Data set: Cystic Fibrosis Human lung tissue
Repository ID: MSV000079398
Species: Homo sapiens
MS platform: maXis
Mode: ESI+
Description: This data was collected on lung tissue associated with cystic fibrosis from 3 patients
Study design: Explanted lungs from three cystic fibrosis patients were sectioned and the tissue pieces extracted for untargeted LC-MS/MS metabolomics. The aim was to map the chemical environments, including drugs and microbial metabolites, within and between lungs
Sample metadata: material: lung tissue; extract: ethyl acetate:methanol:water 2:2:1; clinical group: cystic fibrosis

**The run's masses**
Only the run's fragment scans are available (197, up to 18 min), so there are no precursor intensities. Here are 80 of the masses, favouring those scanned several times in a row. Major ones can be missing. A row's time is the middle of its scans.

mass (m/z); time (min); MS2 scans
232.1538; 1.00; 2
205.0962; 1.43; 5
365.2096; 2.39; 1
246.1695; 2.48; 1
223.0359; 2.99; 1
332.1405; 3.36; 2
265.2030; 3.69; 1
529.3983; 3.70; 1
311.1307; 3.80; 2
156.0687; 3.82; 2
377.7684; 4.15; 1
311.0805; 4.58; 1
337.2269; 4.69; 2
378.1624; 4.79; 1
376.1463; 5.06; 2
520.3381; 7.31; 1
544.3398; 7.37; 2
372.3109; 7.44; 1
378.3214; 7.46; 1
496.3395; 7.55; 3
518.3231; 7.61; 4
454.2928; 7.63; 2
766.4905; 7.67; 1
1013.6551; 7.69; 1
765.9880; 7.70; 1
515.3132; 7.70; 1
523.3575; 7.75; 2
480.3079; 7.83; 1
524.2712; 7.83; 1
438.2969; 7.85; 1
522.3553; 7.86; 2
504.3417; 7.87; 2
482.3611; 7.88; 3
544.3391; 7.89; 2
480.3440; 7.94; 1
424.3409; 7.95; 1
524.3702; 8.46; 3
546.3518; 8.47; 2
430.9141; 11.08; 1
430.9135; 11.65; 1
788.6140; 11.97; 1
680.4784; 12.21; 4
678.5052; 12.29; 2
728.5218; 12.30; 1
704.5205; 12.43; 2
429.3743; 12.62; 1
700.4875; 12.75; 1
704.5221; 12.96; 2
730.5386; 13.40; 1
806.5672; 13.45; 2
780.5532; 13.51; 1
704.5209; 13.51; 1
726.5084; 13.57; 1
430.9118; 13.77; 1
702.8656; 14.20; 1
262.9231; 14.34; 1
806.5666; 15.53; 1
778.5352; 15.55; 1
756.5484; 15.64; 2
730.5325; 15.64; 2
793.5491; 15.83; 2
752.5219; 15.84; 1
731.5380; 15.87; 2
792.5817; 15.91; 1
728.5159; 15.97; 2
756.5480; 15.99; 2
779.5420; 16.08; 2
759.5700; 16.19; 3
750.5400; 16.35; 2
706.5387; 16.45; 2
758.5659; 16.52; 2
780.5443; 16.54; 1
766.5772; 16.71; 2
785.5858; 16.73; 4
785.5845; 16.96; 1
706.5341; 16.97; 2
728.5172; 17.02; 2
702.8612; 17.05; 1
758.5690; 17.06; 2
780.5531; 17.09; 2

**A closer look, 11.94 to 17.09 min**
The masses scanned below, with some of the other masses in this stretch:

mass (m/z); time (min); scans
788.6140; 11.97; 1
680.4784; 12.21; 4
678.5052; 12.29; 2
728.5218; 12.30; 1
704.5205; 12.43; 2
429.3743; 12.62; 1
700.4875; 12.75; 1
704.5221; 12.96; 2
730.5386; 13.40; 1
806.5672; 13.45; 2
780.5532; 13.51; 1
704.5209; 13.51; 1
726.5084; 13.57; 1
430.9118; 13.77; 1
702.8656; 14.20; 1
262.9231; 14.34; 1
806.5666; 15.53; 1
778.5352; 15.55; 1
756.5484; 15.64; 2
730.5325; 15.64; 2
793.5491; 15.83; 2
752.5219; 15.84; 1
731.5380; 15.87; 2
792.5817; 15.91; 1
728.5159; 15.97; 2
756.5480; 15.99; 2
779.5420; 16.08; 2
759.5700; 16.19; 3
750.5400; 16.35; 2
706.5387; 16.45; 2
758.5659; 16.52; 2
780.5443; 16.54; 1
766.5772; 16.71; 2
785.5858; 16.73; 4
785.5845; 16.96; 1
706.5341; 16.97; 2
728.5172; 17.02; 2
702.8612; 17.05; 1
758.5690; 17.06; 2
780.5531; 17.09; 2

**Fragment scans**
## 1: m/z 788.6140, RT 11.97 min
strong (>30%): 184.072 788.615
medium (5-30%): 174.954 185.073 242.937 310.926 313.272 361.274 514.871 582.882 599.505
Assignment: Lipid: PC 36:1 (C44H86NO8P, [M+H]+). Sum composition; the individual chains are not resolved.
Peak formulas, by exact mass:
788.615 precursor
361.274 C23H37O3+
313.272 C19H37O3+

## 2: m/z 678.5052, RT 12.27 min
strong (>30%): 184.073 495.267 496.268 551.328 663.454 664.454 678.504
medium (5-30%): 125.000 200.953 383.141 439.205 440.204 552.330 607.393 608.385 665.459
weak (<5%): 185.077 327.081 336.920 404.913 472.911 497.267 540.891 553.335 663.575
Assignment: Lipid: PC 28:0 (C36H72NO8P, [M+H]+).

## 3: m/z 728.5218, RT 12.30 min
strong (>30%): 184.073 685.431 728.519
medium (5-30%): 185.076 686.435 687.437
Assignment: [M+H]+ of PC 32:3, C40H74NO8P (rule-based lipid annotation). Only the total of carbons and double bonds is known.

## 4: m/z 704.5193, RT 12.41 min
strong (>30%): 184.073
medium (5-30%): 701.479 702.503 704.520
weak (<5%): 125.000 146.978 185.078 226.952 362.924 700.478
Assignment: Likely formula C38H74NO8P ([M+H]+, ion C38H75NO8P+). Estimated probability 0.98.

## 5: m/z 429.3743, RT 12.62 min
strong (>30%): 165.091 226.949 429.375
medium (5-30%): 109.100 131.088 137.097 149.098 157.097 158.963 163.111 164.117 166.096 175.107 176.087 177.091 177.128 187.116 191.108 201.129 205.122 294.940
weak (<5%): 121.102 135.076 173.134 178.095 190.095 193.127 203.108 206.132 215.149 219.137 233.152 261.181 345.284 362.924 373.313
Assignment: By mass alone: 137.097 C9H13O+, 121.102 C9H13+.

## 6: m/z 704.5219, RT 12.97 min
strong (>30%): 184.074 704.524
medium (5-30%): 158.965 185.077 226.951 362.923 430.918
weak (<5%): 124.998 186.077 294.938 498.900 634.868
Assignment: Lipid: PC 30:1 (C38H74NO8P, [M+H]+).

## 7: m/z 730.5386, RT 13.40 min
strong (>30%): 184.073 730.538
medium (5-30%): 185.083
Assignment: Likely formula C40H76NO8P ([M+H]+, ion C40H77NO8P+). Estimated probability 0.72.
Peak formulas, by exact mass:
730.538 precursor
185.083 C12H11NO+•

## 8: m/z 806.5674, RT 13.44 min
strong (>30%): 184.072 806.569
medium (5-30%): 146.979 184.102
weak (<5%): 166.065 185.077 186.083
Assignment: Likely formula C46H80NO8P ([M+H]+, ion C46H81NO8P+). Estimated probability 0.90. Likely class: Glycerophospholipids.

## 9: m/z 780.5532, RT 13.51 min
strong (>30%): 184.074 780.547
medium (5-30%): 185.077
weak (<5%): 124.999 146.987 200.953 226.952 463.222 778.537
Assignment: Likely formula C44H78NO8P ([M+H]+, ion C44H79NO8P+). Estimated probability 0.97. Likely class: Glycerophospholipids.

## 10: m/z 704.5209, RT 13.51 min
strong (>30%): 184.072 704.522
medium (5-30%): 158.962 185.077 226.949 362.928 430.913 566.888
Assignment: Lipid: PC 30:1 (C38H74NO8P, [M+H]+). Only the total of carbons and double bonds is known.

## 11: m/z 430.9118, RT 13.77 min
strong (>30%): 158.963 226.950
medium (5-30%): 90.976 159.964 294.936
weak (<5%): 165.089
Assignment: Reads as salt cluster ion. Estimated probability 0.80.

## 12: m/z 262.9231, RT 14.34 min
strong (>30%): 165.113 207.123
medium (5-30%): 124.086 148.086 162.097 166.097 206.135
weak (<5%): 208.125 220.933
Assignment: No confident match or formula.

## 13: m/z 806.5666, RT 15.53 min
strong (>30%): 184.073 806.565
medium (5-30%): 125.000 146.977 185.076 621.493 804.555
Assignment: Likely formula C46H80NO8P ([M+H]+, ion C46H81NO8P+). Estimated probability 0.94.

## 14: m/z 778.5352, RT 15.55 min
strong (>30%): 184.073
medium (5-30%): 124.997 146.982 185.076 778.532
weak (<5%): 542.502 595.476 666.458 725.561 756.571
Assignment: The ion is C42H78NNaO8P+. Estimated probability 0.95. Likely class: Glycerophospholipids. This ion alone may not settle the call.
Peak formulas, by exact mass:
778.532 precursor
146.982 C2H5NaO4P+

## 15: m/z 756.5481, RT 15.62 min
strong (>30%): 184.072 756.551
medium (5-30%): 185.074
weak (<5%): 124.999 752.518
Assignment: Likely formula C42H78NO8P ([M+H]+, ion C42H79NO8P+). Estimated probability 0.98. Likely class: Glycerophospholipids.

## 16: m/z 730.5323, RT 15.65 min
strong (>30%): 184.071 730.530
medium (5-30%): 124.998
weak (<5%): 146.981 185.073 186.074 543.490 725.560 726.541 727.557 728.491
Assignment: The ion is C40H77NO8P+. Estimated probability 1.00. Likely class: Glycerophospholipids.

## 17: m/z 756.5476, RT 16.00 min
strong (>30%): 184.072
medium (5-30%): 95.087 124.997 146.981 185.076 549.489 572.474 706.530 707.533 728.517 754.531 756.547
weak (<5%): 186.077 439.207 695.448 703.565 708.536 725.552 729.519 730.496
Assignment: Lipid PC 34:3 (C42H78NO8P, [M+H]+); chains and positions are not fixed. Estimated probability 0.96.
Peak formulas, by exact mass:
756.547 precursor
728.517 C40H75NO8P+ (loss of C2H4)
549.489 C35H65O4+

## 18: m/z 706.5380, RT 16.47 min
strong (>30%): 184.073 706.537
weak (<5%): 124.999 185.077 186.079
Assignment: Fragments are those of a phosphatidylcholine. Mass fits PC 30:0, C38H76NO8P, as [M+H]+. Sum composition; the individual chains are not resolved.

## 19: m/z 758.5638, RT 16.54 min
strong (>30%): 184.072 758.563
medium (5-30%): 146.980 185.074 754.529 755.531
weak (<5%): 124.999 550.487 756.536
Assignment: Lipid PC 34:2 (C42H80NO8P, [M+H]+); chains and positions are not fixed. Estimated probability 0.95.

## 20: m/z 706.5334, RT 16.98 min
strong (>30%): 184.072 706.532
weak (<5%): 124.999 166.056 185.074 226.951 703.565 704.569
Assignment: Level 3: PC 30:0 | C38H76NO8P | [M+H]+.

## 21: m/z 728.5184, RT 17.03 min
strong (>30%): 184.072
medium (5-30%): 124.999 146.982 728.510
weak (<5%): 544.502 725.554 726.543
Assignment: Appears at about the same time as scan 20, and the two masses fit one molecule, C38H76NO8P, as [M+H]+ there and [M+Na]+ here. The ion is then C38H76NNaO8P+.
Peak formulas, by exact mass:
728.510 precursor
146.982 C2H5NaO4P+

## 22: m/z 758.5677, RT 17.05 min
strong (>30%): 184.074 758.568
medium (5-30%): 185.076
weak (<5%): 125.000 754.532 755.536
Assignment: PC 34:2, C42H80NO8P, [M+H]+; phosphatidylcholine by its class-specific fragments. Sum composition; the individual chains are not resolved.

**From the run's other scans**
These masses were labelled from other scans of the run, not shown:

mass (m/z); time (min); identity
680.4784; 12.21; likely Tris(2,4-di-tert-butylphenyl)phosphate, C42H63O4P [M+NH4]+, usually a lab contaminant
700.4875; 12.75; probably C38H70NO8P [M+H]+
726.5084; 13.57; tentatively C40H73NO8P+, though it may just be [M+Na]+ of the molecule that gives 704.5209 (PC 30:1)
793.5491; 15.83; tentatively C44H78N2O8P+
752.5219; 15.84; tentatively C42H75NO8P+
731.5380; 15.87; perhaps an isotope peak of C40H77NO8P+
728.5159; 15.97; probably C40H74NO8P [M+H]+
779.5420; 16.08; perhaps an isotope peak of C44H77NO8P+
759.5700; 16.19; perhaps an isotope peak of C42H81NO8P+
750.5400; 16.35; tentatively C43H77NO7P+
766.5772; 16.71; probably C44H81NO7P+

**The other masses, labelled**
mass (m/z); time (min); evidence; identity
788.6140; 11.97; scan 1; PC 36:1, C44H86NO8P [M+H]+
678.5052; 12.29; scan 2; PC 28:0, C36H72NO8P [M+H]+
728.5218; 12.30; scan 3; PC 32:3, C40H74NO8P [M+H]+
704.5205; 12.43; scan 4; probably C38H74NO8P [M+H]+
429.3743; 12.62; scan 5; not assigned
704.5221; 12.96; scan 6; PC 30:1, C38H74NO8P [M+H]+
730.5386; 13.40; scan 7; probably C40H76NO8P [M+H]+
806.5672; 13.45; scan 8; probably C46H80NO8P [M+H]+
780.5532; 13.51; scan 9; probably C44H78NO8P [M+H]+
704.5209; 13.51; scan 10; PC 30:1, C38H74NO8P [M+H]+
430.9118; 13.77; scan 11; probably a salt cluster ion
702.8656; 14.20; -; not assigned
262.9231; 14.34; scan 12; not assigned
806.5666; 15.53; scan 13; probably C46H80NO8P [M+H]+
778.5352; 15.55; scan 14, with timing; probably [M+Na]+ of the molecule that gives 756.5484 (C42H78NO8P)
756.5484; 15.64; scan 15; probably C42H78NO8P [M+H]+
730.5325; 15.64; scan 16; C40H77NO8P+
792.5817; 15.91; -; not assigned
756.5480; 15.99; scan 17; PC 34:3, C42H78NO8P [M+H]+
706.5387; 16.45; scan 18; PC 30:0, C38H76NO8P [M+H]+
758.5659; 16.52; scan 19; PC 34:2, C42H80NO8P [M+H]+
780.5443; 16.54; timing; probably [M+Na]+ of the molecule that gives 758.5659 (PC 34:2)
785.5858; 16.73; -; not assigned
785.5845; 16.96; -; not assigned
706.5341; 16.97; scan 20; PC 30:0, C38H76NO8P [M+H]+
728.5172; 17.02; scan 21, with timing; probably [M+Na]+ of the molecule that gives 706.5341 (PC 30:0)
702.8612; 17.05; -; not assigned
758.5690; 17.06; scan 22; PC 34:2, C42H80NO8P [M+H]+
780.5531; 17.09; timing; probably [M+Na]+ of the molecule that gives 758.5690 (PC 34:2)

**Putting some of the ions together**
- At 15.64 min, 2 masses probably come from one molecule, C42H78NO8P: 756.5484 [M+H]+ and 778.5352 [M+Na]+.
- At 16.52 min, 2 masses probably come from one molecule, PC 34:2 (C42H80NO8P): 758.5659 [M+H]+ and 780.5443 [M+Na]+.
- At 16.97 min, 2 masses probably come from one molecule, PC 30:0 (C38H76NO8P): 706.5341 [M+H]+ and 728.5172 [M+Na]+.
- At 17.06 min, 2 masses probably come from one molecule, PC 34:2 (C42H80NO8P): 758.5690 [M+H]+ and 780.5531 [M+Na]+.